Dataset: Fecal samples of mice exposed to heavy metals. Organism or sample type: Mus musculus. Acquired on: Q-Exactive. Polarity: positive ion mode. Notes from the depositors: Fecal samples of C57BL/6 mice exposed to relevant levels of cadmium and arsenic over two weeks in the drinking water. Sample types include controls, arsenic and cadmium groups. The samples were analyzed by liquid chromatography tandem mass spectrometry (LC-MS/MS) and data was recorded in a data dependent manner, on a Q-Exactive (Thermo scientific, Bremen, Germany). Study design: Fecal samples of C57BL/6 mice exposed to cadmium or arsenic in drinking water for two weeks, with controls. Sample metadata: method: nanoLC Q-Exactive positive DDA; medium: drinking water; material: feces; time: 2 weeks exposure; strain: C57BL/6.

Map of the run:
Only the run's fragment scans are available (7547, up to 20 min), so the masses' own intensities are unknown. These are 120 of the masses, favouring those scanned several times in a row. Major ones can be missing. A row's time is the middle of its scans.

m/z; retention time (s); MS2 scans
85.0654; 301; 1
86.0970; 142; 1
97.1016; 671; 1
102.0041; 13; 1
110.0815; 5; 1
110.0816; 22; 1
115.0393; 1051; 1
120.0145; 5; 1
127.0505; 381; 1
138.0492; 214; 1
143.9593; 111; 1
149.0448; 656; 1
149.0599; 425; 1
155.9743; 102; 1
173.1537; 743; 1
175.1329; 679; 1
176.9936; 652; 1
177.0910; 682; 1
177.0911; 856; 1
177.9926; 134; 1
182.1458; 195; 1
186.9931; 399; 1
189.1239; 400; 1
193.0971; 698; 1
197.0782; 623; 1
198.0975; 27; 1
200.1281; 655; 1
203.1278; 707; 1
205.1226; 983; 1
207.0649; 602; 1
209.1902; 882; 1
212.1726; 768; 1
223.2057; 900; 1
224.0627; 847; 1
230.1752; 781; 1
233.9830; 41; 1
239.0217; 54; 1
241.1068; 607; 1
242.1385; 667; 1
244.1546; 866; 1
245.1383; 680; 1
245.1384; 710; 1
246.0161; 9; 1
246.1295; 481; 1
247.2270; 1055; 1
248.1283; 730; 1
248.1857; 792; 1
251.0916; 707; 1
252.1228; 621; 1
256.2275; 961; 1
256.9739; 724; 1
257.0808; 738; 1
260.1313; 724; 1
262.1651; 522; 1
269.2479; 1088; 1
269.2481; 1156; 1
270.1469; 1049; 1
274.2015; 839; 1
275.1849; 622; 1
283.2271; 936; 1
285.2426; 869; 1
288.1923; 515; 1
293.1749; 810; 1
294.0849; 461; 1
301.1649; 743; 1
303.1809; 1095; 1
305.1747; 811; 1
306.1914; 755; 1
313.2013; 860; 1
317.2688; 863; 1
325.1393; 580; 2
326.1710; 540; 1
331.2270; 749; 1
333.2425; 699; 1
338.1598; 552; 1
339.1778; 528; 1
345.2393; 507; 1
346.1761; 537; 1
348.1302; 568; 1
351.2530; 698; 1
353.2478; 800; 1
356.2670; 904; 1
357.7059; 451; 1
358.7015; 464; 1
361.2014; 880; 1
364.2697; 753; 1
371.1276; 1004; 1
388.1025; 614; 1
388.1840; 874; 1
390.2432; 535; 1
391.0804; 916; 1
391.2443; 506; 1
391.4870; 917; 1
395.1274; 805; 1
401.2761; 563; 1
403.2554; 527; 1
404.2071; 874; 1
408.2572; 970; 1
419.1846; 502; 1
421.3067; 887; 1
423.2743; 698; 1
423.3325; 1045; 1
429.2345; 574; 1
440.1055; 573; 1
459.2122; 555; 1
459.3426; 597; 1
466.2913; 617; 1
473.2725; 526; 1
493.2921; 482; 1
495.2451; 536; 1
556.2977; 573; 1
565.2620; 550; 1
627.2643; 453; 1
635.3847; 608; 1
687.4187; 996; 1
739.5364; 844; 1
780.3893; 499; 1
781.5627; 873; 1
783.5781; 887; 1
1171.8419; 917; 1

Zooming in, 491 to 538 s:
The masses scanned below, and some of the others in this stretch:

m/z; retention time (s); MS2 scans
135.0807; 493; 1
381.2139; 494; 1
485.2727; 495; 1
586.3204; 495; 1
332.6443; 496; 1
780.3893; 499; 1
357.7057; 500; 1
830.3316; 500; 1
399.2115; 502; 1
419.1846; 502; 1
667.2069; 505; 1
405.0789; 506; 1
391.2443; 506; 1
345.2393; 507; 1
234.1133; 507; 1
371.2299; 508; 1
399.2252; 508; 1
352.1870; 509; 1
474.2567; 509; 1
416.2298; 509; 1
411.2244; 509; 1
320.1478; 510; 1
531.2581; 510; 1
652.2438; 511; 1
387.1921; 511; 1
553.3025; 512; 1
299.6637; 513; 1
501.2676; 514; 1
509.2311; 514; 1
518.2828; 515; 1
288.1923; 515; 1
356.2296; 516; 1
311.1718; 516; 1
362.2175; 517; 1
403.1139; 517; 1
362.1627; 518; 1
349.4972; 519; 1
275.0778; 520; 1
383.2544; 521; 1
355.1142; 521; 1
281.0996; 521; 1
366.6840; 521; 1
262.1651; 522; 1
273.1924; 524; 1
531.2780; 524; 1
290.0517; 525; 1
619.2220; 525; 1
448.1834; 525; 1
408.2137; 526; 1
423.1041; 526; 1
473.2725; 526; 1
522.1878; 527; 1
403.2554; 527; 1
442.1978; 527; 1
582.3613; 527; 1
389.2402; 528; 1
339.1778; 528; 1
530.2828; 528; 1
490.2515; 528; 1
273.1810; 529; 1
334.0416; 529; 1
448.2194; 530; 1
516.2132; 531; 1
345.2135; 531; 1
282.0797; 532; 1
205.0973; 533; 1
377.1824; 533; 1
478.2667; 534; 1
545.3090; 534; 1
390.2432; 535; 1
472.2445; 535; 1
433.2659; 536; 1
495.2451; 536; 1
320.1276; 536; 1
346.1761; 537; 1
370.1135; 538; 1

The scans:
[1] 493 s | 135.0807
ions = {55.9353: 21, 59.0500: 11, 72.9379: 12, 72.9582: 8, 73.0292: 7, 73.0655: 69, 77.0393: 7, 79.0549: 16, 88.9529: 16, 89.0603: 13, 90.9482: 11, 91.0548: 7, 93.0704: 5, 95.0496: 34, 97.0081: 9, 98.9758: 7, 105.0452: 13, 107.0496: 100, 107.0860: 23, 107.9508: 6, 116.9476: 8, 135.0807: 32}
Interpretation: Composition C9H11O+; not identified further.
Peak assignments:
- 59.0500 C3H7O+ loss of C6H4
- 77.0393 C6H5+ loss of C3H6O
- 79.0549 C6H7+ loss of C3H4O
- 91.0548 C7H7+ loss of C2H4O
- 93.0704 C7H9+ loss of C2H2O
- 95.0496 C6H7O+ loss of C3H4
- 107.0496 C7H7O+ loss of C2H4
- 107.0860 C8H11+ loss of CO
- 135.0807 precursor

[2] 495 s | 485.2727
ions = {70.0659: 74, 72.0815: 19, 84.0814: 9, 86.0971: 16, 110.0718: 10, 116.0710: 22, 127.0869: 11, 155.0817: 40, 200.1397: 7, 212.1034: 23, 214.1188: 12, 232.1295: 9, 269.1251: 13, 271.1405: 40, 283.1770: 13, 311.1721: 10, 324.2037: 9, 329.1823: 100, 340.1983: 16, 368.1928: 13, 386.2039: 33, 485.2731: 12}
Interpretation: C21H37N6O7+; most likely C21H36N6O7 as [M+H]+. No structure assigned.
Peak assignments:
- 70.0659 C4H8N+
- 72.0815 C4H10N+
- 84.0814 C5H10N+
- 86.0971 C5H12N+
- 110.0718 C5H8N3+
- 116.0710 C5H10NO2+
- 127.0869 C6H11N2O+
- 155.0817 C7H11N2O2+
- 200.1397 C9H18N3O2+
- 212.1034 C9H14N3O3+
- 214.1188 C9H16N3O3+
- 232.1295 C9H18N3O4+
- 269.1251 C11H17N4O4+
- 271.1405 C11H19N4O4+
- 311.1721 C14H23N4O4+ loss of C7H14N2O3
- 329.1823 C14H25N4O5+ loss of C7H12N2O2
- 340.1983 C15H26N5O4+ loss of C6H11NO3
- 368.1928 C16H26N5O5+ loss of C5H11NO2
- 386.2039 C16H28N5O6+ loss of C5H9NO
- 485.2731 precursor

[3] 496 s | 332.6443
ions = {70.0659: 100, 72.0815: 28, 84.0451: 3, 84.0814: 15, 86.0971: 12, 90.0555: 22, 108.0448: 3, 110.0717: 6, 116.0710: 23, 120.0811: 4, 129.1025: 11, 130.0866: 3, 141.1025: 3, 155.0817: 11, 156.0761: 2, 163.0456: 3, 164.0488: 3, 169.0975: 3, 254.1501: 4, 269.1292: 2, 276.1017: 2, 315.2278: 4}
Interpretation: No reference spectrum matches. Formula: undetermined. Low-mass fragments fit 116.0710 C5H10NO2+, 110.0717 C5H8N3+, 90.0555 C3H8NO2+, 86.0971 C5H12N+, 84.0814 C5H10N+, 72.0815 C4H10N+, 70.0659 C4H8N+. Often a marker: 70.0659 (proline immonium); isomers are possible.

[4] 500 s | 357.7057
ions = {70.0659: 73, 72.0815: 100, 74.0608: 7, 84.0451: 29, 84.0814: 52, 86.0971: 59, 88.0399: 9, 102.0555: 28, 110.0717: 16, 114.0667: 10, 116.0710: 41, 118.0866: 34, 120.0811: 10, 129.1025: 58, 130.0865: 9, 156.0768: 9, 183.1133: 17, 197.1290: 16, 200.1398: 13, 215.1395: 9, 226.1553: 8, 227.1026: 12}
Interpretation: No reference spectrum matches. Formula: undetermined. Low-mass fragments fit 156.0768 C6H10N3O2+, 120.0811 C8H10N+, 118.0866 C5H12NO2+, 116.0710 C5H10NO2+, 114.0667 C4H8N3O+, 110.0717 C5H8N3+, 102.0555 C4H8NO2+, 88.0399 C3H6NO2+, 86.0971 C5H12N+, 84.0814 C5H10N+, 84.0451 C4H6NO+, 74.0608 C3H8NO+, 72.0815 C4H10N+, 70.0659 C4H8N+. Often a marker: 110.0717 (histidine immonium), 86.0971 (leucine or isoleucine immonium), 84.0814 (lysine or pipecolate immonium); isomers are possible.

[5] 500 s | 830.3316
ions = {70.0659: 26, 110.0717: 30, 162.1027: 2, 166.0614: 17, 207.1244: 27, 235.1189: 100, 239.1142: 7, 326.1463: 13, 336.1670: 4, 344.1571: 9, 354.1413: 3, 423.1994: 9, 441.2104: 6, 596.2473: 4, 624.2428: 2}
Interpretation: Best ion formula, uncertain: C37H52N9O9S2+.
Peak assignments:
- 70.0659 C4H8N+
- 110.0717 C5H8N3+
- 166.0614 C7H8N3O2+

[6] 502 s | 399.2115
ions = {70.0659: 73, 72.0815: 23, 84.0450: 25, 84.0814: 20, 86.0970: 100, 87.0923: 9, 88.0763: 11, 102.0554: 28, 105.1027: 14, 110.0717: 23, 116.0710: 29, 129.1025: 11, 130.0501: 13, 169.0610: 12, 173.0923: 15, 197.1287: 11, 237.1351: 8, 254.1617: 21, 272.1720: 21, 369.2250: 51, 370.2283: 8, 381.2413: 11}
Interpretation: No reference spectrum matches. Formula: undetermined. Low-mass fragments fit 173.0923 C7H13N2O3+, 169.0610 C7H9N2O3+, 130.0501 C5H8NO3+, 116.0710 C5H10NO2+, 110.0717 C5H8N3+, 105.1027 C4H13N2O+, 102.0554 C4H8NO2+, 88.0763 C4H10NO+, 87.0923 C4H11N2+, 86.0970 C5H12N+, 84.0814 C5H10N+, 84.0450 C4H6NO+, 72.0815 C4H10N+, 70.0659 C4H8N+. Often a marker: 110.0717 (histidine immonium), 86.0970 (leucine or isoleucine immonium), 84.0814 (lysine or pipecolate immonium); isomers are possible.

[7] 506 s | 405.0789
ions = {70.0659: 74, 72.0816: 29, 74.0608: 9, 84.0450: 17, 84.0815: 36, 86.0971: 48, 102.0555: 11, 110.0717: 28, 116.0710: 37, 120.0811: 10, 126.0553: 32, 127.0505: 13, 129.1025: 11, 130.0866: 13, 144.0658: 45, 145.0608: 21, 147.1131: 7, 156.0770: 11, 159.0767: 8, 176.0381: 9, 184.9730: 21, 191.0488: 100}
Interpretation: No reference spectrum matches. Candidate ion formulas, none certain: C15H13N6O8+, score 0.30. Low-mass fragments fit 159.0767 C6H11N2O3+, 156.0770 C6H10N3O2+, 147.1131 C6H15N2O2+, 145.0608 C5H9N2O3+, 144.0658 C6H10NO3+, 130.0866 C6H12NO2+, 127.0505 C5H7N2O2+, 126.0553 C6H8NO2+, 120.0811 C8H10N+, 116.0710 C5H10NO2+, 110.0717 C5H8N3+, 102.0555 C4H8NO2+, 86.0971 C5H12N+, 84.0815 C5H10N+, 84.0450 C4H6NO+, 74.0608 C3H8NO+, 72.0816 C4H10N+, 70.0659 C4H8N+. Often a marker: 110.0717 (histidine immonium), 86.0971 (leucine or isoleucine immonium), 84.0815 (lysine or pipecolate immonium); isomers are possible.

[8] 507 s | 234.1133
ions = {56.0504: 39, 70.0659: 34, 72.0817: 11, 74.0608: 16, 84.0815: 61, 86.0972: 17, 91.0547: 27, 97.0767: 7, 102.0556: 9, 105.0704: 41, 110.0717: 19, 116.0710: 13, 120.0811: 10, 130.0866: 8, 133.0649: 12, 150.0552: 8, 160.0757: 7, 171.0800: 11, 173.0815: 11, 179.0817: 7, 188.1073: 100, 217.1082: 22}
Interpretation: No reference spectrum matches. Candidate ion formulas, none certain: C13H16NO3+, score 0.88. The first would be C13H15NO3 as [M+H]+. Assuming C13H16NO3+: fragment formulas: 188.1073 C12H14NO+, 160.0757 C10H10NO+, 150.0552 C8H8NO2+, 133.0649 C9H9O+, 130.0866 C6H12NO2+, 120.0811 C8H10N+, 116.0710 C5H10NO2+, 105.0704 C8H9+, 102.0556 C4H8NO2+, 91.0547 C7H7+, 86.0972 C5H12N+, 84.0815 C5H10N+, 74.0608 C3H8NO+, 72.0817 C4H10N+, 70.0659 C4H8N+, 56.0504 C3H6N+. Losses from the precursor: CH2O2 to 188.1073, C5H7NO3 to 105.0704.

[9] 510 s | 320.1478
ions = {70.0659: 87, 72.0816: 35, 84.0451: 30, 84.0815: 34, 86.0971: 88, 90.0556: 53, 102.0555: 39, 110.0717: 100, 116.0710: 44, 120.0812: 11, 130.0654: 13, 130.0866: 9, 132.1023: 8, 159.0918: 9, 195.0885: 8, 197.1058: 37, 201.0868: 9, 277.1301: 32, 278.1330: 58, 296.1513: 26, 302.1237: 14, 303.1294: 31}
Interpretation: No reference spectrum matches. Formula: undetermined. Low-mass fragments fit 159.0918 C10H11N2+, 132.1023 C6H14NO2+, 130.0866 C6H12NO2+, 130.0654 C9H8N+, 120.0812 C8H10N+, 116.0710 C5H10NO2+, 110.0717 C5H8N3+, 102.0555 C4H8NO2+, 90.0556 C3H8NO2+, 86.0971 C5H12N+, 84.0815 C5H10N+, 84.0451 C4H6NO+, 72.0816 C4H10N+, 70.0659 C4H8N+. Often a marker: 110.0717 (histidine immonium), 86.0971 (leucine or isoleucine immonium), 84.0815 (lysine or pipecolate immonium); isomers are possible.

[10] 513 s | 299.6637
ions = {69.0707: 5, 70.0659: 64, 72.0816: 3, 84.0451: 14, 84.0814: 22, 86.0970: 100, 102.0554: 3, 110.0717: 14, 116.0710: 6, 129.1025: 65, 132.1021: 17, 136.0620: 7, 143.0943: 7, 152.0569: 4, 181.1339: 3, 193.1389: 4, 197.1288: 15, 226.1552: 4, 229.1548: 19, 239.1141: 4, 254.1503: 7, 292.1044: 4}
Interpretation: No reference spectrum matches. Formula: undetermined. Low-mass fragments fit 86.0970 C5H12N+, 84.0814 C5H10N+, 84.0451 C4H6NO+, 70.0659 C4H8N+, 69.0707 C5H9+. Often a marker: 86.0970 (leucine or isoleucine immonium), 84.0814 (lysine or pipecolate immonium), 70.0659 (proline immonium); isomers are possible.

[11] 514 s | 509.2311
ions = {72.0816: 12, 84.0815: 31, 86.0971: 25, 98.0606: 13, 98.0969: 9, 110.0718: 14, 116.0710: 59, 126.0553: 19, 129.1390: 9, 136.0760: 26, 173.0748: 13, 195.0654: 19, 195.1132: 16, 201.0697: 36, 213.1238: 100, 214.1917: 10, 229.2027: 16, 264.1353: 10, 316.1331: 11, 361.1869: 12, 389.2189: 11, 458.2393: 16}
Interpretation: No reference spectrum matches. Formula: undetermined. Low-mass fragments fit 129.1390 C7H17N2+, 126.0553 C6H8NO2+, 116.0710 C5H10NO2+, 110.0718 C5H8N3+, 98.0969 C6H12N+, 98.0606 C5H8NO+, 86.0971 C5H12N+, 84.0815 C5H10N+, 72.0816 C4H10N+. Often a marker: 86.0971 (leucine or isoleucine immonium), 84.0815 (lysine or pipecolate immonium); isomers are possible.

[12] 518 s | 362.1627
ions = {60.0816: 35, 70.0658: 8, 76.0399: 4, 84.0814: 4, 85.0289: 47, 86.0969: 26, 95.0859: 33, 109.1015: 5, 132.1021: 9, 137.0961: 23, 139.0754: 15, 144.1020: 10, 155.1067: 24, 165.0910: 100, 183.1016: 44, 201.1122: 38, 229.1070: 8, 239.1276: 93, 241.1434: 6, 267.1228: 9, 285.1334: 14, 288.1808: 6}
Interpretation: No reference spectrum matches. Candidate ion formulas, none certain: C16H28NO6S+, score 0.73. Assuming C16H28NO6S+: assigned product ions: 288.1808 C14H26NO5+, 285.1334 C14H21O6+, 267.1228 C14H19O5+, 241.1434 C13H21O4+, 239.1276 C13H19O4+, 229.1070 C11H17O5+, 201.1122 C10H17O4+, 183.1016 C10H15O3+, 165.0910 C10H13O2+, 155.1067 C9H15O2+, 144.1020 C7H14NO2+, 139.0754 C8H11O2+, 137.0961 C9H13O+, 132.1021 C6H14NO2+, 109.1015 C8H13+, 95.0859 C7H11+, 86.0969 C5H12N+, 85.0289 C4H5O2+, 84.0814 C5H10N+, 76.0399 C2H6NO2+, 70.0658 C4H8N+, 60.0816 C3H10N+.

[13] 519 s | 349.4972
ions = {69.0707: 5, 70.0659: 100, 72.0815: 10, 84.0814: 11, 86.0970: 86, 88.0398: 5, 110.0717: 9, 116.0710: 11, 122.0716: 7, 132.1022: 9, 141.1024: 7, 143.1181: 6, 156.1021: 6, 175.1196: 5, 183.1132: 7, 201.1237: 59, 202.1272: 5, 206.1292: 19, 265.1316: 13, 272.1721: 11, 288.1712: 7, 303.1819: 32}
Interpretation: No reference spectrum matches. Formula: undetermined. Low-mass fragments fit 122.0716 C6H8N3+, 116.0710 C5H10NO2+, 110.0717 C5H8N3+, 86.0970 C5H12N+, 84.0814 C5H10N+, 72.0815 C4H10N+, 70.0659 C4H8N+, 69.0707 C5H9+. Often a marker: 86.0970 (leucine or isoleucine immonium), 70.0659 (proline immonium); isomers are possible.

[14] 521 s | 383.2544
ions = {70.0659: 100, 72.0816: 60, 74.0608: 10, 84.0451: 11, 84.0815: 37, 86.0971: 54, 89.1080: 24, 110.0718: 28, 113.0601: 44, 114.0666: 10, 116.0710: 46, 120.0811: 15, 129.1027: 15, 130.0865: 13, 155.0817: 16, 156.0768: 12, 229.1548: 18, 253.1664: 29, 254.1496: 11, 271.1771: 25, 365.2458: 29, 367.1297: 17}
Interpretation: C20H35N2O5+; most likely C20H34N2O5 as [M+H]+. No structure assigned.
Peak assignments:
- 70.0659 C4H8N+
- 72.0816 C4H10N+
- 74.0608 C3H8NO+
- 84.0451 C4H6NO+
- 84.0815 C5H10N+
- 86.0971 C5H12N+
- 89.1080 C4H13N2+
- 113.0601 C6H9O2+
- 116.0710 C5H10NO2+
- 120.0811 C8H10N+
- 129.1027 C6H13N2O+
- 130.0865 C6H12NO2+
- 155.0817 C7H11N2O2+
- 229.1548 C11H21N2O3+ loss of C9H14O2
- 365.2458 C20H33N2O4+ loss of H2O

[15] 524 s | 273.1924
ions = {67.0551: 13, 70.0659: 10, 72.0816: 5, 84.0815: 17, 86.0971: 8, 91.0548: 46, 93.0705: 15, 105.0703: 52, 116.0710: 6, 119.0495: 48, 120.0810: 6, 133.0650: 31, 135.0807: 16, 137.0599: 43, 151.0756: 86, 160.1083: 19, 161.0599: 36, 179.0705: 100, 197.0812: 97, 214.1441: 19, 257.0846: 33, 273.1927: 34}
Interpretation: C12H25N4O3+; most likely C12H24N4O3 as [M+H]+. No structure assigned. Likely class: Carboxylic acids and derivatives. This scan alone may not settle the call.
Peak assignments:
- 67.0551 C5H7+
- 70.0659 C4H8N+
- 72.0816 C4H10N+
- 84.0815 C5H10N+ loss of C7H15N3O3
- 86.0971 C5H12N+ loss of C7H13N3O3
- 91.0548 C7H7+
- 93.0705 C7H9+ loss of C5H16N4O3
- 105.0703 C8H9+
- 116.0710 C5H10NO2+ loss of C7H15N3O
- 119.0495 C8H7O+
- 120.0810 C8H10N+
- 133.0650 C9H9O+
- 135.0807 C9H11O+
- 137.0599 C8H9O2+
- 151.0756 C9H11O2+
- 160.1083 C6H14N3O2+ loss of C6H11NO
- 214.1441 C11H20NO3+ loss of CH5N3
- 273.1927 precursor
Possible structures for C12H24N4O3 [M+H]+ (probability):
- CCC(C)C(NC(=O)CCCCNC(=N)N)C(=O)O (in silico) 0.16
- CC(C)CC(NC(=O)CCCCNC(=N)N)C(=O)O (in silico) 0.04
- other 0.80

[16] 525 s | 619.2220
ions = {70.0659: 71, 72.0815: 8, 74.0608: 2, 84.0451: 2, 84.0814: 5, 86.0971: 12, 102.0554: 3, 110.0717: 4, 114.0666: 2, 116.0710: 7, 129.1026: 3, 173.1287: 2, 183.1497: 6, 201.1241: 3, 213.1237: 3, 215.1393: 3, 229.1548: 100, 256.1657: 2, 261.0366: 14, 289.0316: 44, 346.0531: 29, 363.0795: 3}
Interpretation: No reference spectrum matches. Formula: undetermined. Low-mass fragments fit 116.0710 C5H10NO2+, 86.0971 C5H12N+, 72.0815 C4H10N+, 70.0659 C4H8N+. Often a marker: 70.0659 (proline immonium); isomers are possible.

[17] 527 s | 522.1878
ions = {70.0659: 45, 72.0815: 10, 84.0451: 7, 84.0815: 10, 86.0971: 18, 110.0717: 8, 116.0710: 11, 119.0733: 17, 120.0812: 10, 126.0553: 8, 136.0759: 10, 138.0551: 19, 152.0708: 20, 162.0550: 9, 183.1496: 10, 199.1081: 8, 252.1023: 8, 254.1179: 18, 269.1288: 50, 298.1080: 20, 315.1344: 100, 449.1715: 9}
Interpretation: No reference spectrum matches. Candidate ion formulas, none certain: C27H28N3O8+, score 0.16. Low-mass fragments fit 126.0553 C6H8NO2+, 120.0812 C8H10N+, 116.0710 C5H10NO2+, 110.0717 C5H8N3+, 86.0971 C5H12N+, 84.0815 C5H10N+, 84.0451 C4H6NO+, 72.0815 C4H10N+, 70.0659 C4H8N+. Often a marker: 86.0971 (leucine or isoleucine immonium), 70.0659 (proline immonium); isomers are possible.

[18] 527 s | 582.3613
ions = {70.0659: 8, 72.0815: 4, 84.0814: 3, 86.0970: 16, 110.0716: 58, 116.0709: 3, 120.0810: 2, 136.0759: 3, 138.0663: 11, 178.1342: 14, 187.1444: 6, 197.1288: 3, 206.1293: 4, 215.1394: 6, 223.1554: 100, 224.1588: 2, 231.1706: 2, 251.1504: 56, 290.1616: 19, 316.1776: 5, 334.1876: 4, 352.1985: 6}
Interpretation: C27H48N7O7+; most likely C27H47N7O7 as [M+H]+. No structure assigned.
Peak assignments:
- 70.0659 C4H8N+
- 86.0970 C5H12N+
- 110.0716 C5H8N3+
- 138.0663 C6H8N3O+
- 178.1342 C10H16N3+
- 187.1444 C9H19N2O2+
- 206.1293 C11H16N3O+
- 215.1394 C10H19N2O3+
- 352.1985 C16H26N5O4+

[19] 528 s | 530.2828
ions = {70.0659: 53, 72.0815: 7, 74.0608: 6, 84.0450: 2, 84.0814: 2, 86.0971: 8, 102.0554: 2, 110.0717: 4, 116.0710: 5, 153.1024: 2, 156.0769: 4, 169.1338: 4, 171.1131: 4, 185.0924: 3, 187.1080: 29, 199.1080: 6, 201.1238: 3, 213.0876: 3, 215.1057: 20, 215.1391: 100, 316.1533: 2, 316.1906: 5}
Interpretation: C23H40N5O9+; most likely C23H39N5O9 as [M+H]+. No structure assigned.
Peak assignments:
- 70.0659 C4H8N+
- 72.0815 C4H10N+
- 74.0608 C3H8NO+
- 86.0971 C5H12N+
- 110.0717 C5H8N3+
- 116.0710 C5H10NO2+
- 171.1131 C8H15N2O2+
- 187.1080 C8H15N2O3+
- 199.1080 C9H15N2O3+
- 215.1057 C12H13N3O+•
- 215.1391 C10H19N2O3+

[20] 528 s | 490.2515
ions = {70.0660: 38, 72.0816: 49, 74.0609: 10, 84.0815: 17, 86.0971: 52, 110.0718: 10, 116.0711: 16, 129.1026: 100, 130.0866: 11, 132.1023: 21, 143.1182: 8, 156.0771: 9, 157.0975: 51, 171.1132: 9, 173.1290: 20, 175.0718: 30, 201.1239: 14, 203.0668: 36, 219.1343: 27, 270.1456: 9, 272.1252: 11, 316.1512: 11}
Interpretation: C20H36N5O9+; most likely C20H35N5O9 as [M+H]+. No structure assigned.
Peak assignments:
- 70.0660 C4H8N+
- 72.0816 C4H10N+
- 74.0609 C3H8NO+
- 84.0815 C5H10N+
- 86.0971 C5H12N+
- 110.0718 C5H8N3+
- 116.0711 C5H10NO2+
- 129.1026 C6H13N2O+
- 130.0866 C6H12NO2+
- 132.1023 C6H14NO2+
- 143.1182 C7H15N2O+
- 156.0771 C6H10N3O2+
- 157.0975 C7H13N2O2+
- 171.1132 C8H15N2O2+
- 173.1290 C8H17N2O2+
- 175.0718 C6H11N2O4+
- 201.1239 C9H17N2O3+
- 203.0668 C7H11N2O5+
- 219.1343 C9H19N2O4+
- 270.1456 C12H20N3O4+
- 272.1252 C11H18N3O5+
- 316.1512 C13H22N3O6+ loss of C7H14N2O3

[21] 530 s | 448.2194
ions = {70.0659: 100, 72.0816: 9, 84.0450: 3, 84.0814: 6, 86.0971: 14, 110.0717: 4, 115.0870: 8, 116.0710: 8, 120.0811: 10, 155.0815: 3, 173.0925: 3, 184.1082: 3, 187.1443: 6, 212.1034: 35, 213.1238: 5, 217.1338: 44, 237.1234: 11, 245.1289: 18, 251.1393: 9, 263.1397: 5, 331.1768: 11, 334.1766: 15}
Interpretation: C21H30N5O6+; most likely C21H29N5O6 as [M+H]+. No structure assigned.
Peak assignments:
- 70.0659 C4H8N+
- 72.0816 C4H10N+
- 84.0814 C5H10N+
- 86.0971 C5H12N+
- 110.0717 C5H8N3+
- 115.0870 C5H11N2O+
- 116.0710 C5H10NO2+
- 120.0811 C8H10N+
- 187.1443 C9H19N2O2+
- 212.1034 C9H14N3O3+
- 213.1238 C10H17N2O3+
- 217.1338 C13H17N2O+
- 237.1234 C12H17N2O3+
- 245.1289 C14H17N2O2+
- 251.1393 C13H19N2O3+ loss of C8H11N3O3
- 263.1397 C14H19N2O3+ loss of C7H11N3O3
- 331.1768 C17H23N4O3+ loss of C4H7NO3
- 334.1766 C17H24N3O4+ loss of C4H6N2O2
Possible structures for C21H29N5O6 [M+H]+ (probability):
- CC(NC(=O)C(Cc1ccccc1)NC(=O)C1CCCN1C(=O)C(N)CC(N)=O)C(=O)O (in silico) 0.14
- other 0.86

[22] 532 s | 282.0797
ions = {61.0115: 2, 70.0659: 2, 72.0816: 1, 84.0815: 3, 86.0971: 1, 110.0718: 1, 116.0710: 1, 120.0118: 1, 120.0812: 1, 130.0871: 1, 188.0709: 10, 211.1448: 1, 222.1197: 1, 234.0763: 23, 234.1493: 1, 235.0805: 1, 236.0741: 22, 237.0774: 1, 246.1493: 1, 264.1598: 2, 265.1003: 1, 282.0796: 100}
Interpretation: Best ion formula, uncertain: C13H16NO4S+.
Peak assignments:
- 61.0115 C2H5S+
- 70.0659 C4H8N+
- 84.0815 C5H10N+ loss of C8H6O4S
- 86.0971 C5H12N+ loss of C8H4O4S
- 116.0710 C5H10NO2+ loss of C8H6O2S
- 188.0709 C11H10NO2+ loss of C2H6O2S
- 234.0763 C12H12NO4+ loss of CH4S
- 236.0741 C12H14NO2S+ loss of CH2O2
- 282.0796 precursor

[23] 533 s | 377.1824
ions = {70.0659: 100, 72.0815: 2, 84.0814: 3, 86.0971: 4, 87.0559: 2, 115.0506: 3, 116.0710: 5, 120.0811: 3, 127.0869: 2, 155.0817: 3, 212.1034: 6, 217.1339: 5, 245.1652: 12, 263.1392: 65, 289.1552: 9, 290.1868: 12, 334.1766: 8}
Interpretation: C18H25N4O5+; most likely C18H24N4O5 as [M+H]+. No structure assigned.
Peak assignments:
- 70.0659 C4H8N+
- 116.0710 C5H10NO2+
- 212.1034 C9H14N3O3+ loss of C9H11NO2
- 217.1339 C13H17N2O+ loss of C5H8N2O4
- 245.1652 C15H21N2O+ loss of C3H4N2O4
- 263.1392 C14H19N2O3+ loss of C4H6N2O2
- 289.1552 C16H21N2O3+ loss of C2H4N2O2
- 290.1868 C16H24N3O2+ loss of C2HNO3
- 334.1766 C17H24N3O4+ loss of HNCO

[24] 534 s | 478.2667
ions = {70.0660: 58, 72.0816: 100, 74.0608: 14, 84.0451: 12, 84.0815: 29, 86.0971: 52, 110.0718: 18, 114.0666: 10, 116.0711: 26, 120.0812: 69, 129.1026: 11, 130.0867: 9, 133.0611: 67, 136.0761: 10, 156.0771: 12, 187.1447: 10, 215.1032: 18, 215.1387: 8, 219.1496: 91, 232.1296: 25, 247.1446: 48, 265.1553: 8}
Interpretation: C23H36N5O6+; most likely C23H35N5O6 as [M+H]+. No structure assigned.
Peak assignments:
- 70.0660 C4H8N+
- 72.0816 C4H10N+
- 74.0608 C3H8NO+
- 84.0451 C4H6NO+
- 84.0815 C5H10N+
- 86.0971 C5H12N+
- 110.0718 C5H8N3+
- 114.0666 C4H8N3O+
- 116.0711 C5H10NO2+
- 120.0812 C8H10N+
- 129.1026 C6H13N2O+
- 130.0867 C6H12NO2+
- 133.0611 C4H9N2O3+
- 136.0761 C8H10NO+
- 156.0771 C6H10N3O2+
- 187.1447 C9H19N2O2+
- 215.1032 C9H15N2O4+
- 219.1496 C13H19N2O+
- 232.1296 C9H18N3O4+
- 247.1446 C14H19N2O2+
- 265.1553 C14H21N2O3+
Possible structures for C23H35N5O6 [M+H]+ (probability):
- CC(C)C(NC(=O)C(N)Cc1ccccc1)C(=O)NC(C(=O)NC(CC(N)=O)C(=O)O)C(C)C (in silico) 0.10
- other 0.90

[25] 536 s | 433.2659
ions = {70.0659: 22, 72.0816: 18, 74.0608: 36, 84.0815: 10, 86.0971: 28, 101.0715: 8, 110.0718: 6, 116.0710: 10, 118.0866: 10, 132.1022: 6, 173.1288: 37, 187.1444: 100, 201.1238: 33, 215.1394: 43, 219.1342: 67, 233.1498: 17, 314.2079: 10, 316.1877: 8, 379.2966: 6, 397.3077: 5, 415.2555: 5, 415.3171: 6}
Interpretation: C19H37N4O7+; most likely C19H36N4O7 as [M+H]+. No structure assigned.
Peak assignments:
- 70.0659 C4H8N+
- 72.0816 C4H10N+
- 74.0608 C3H8NO+
- 84.0815 C5H10N+
- 86.0971 C5H12N+
- 101.0715 C4H9N2O+
- 110.0718 C5H8N3+
- 116.0710 C5H10NO2+
- 118.0866 C5H12NO2+
- 132.1022 C6H14NO2+
- 173.1288 C8H17N2O2+
- 187.1444 C9H19N2O2+
- 201.1238 C9H17N2O3+
- 215.1394 C10H19N2O3+
- 219.1342 C9H19N2O4+
- 233.1498 C10H21N2O4+
- 314.2079 C15H28N3O4+ loss of C4H9NO3
- 316.1877 C14H26N3O5+ loss of C5H11NO2
- 415.2555 C19H35N4O6+ loss of H2O

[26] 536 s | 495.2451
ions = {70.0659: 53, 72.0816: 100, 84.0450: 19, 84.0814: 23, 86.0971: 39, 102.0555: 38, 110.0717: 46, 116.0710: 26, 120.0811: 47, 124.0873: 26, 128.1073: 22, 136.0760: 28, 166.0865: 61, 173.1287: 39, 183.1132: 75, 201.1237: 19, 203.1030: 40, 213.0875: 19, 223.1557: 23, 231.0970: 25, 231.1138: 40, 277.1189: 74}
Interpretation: C23H35N4O8+; most likely C23H34N4O8 as [M+H]+. No structure assigned.
Peak assignments:
- 70.0659 C4H8N+
- 72.0816 C4H10N+
- 84.0450 C4H6NO+
- 84.0814 C5H10N+
- 86.0971 C5H12N+
- 102.0555 C4H8NO2+
- 110.0717 C5H8N3+
- 116.0710 C5H10NO2+
- 120.0811 C8H10N+
- 124.0873 C6H10N3+
- 128.1073 C7H14NO+
- 136.0760 C8H10NO+
- 166.0865 C9H12NO2+
- 173.1287 C8H17N2O2+
- 183.1132 C9H15N2O2+
- 201.1237 C9H17N2O3+
- 203.1030 C8H15N2O4+
- 213.0875 C9H13N2O4+
- 231.1138 C13H15N2O2+
- 277.1189 C14H17N2O4+
Possible structures for C23H34N4O8 [M+H]+ (probability):
- CC(C)C(N)C(=O)NC(C(=O)NC(CCC(=O)O)C(=O)NC(Cc1ccccc1)C(=O)O)C(C)O (in silico) 0.19
- other 0.81

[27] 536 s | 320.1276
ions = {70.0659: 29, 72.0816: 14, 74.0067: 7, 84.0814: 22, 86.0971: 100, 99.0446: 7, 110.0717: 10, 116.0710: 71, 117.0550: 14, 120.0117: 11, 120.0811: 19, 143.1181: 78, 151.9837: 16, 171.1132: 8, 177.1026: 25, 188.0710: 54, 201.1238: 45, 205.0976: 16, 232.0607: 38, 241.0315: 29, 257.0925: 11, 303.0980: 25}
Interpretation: C12H22N3O5S+ fits the precursor's mass; [M+H]+ of C12H21N3O5S. Structure not assigned.
Peak assignments:
- 70.0659 C4H8N+
- 72.0816 C4H10N+
- 74.0067 C2H4NS+
- 84.0814 C5H10N+
- 86.0971 C5H12N+
- 99.0446 C5H7O2+
- 110.0717 C5H8N3+
- 116.0710 C5H10NO2+
- 117.0550 C5H9O3+
- 120.0117 C3H6NO2S+
- 120.0811 C8H10N+
- 143.1181 C7H15N2O+ loss of C5H7NO4S
- 171.1132 C8H15N2O2+ loss of C4H7NO3S
- 177.1026 C10H13N2O+
- 188.0710 C11H10NO2+
- 201.1238 C9H17N2O3+ loss of C3H5NO2S
- 205.0976 C11H13N2O2+

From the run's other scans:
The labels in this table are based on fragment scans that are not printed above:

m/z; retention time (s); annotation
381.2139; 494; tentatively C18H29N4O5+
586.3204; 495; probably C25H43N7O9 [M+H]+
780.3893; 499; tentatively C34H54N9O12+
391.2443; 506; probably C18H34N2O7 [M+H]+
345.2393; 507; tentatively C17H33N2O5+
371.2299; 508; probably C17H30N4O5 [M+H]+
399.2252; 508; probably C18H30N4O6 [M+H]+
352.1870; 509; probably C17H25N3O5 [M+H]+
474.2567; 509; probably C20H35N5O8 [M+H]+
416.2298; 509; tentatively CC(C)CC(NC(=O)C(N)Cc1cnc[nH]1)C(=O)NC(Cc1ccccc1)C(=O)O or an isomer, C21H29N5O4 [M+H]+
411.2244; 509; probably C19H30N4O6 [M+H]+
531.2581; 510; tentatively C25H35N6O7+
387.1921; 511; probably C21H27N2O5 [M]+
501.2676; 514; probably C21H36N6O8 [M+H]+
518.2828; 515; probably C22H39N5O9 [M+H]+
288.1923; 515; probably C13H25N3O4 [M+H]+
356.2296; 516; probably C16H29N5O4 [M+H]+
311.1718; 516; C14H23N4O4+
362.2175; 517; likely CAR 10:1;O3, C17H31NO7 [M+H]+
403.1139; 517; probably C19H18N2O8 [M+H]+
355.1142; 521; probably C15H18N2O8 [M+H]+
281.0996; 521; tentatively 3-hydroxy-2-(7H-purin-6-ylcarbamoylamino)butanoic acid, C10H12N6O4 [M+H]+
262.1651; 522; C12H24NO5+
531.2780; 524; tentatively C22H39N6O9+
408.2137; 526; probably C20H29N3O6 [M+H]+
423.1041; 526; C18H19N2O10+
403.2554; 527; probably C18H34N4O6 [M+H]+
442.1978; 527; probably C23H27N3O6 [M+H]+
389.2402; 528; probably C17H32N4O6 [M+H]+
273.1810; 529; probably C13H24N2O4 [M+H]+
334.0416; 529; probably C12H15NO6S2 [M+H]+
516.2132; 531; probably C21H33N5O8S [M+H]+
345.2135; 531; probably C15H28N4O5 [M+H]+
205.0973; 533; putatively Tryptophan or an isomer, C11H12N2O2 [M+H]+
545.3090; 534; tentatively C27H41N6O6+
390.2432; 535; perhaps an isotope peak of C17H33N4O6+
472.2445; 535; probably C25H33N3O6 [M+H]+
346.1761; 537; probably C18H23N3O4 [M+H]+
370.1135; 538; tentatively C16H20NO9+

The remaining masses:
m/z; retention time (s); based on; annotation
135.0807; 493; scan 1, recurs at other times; C9H11O+ (perhaps background, or a peak's tail)
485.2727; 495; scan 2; probably C21H36N6O7 [M+H]+
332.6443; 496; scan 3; unknown
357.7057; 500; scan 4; unknown
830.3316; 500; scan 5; tentatively C37H52N9O9S2+
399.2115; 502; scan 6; unknown
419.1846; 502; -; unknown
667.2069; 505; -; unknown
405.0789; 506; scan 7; unknown
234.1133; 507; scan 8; unknown
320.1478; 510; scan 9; unknown
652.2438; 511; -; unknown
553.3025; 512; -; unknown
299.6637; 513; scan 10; unknown
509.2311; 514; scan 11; unknown
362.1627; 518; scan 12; unknown
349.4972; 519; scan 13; unknown
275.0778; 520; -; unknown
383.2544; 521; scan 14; probably C20H34N2O5 [M+H]+
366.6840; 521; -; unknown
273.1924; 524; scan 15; probably C12H24N4O3 [M+H]+
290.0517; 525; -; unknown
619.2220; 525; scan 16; unknown
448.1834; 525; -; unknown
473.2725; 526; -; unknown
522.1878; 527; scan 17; unknown
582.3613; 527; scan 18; probably C27H47N7O7 [M+H]+
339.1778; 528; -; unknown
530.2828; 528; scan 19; probably C23H39N5O9 [M+H]+
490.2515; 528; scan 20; probably C20H35N5O9 [M+H]+
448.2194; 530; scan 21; probably C21H29N5O6 [M+H]+
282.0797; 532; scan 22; tentatively C13H16NO4S+
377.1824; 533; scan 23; probably C18H24N4O5 [M+H]+
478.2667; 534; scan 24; probably C23H35N5O6 [M+H]+
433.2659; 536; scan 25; probably C19H36N4O7 [M+H]+
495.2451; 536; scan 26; probably C23H34N4O8 [M+H]+
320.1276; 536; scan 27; probably C12H21N3O5S [M+H]+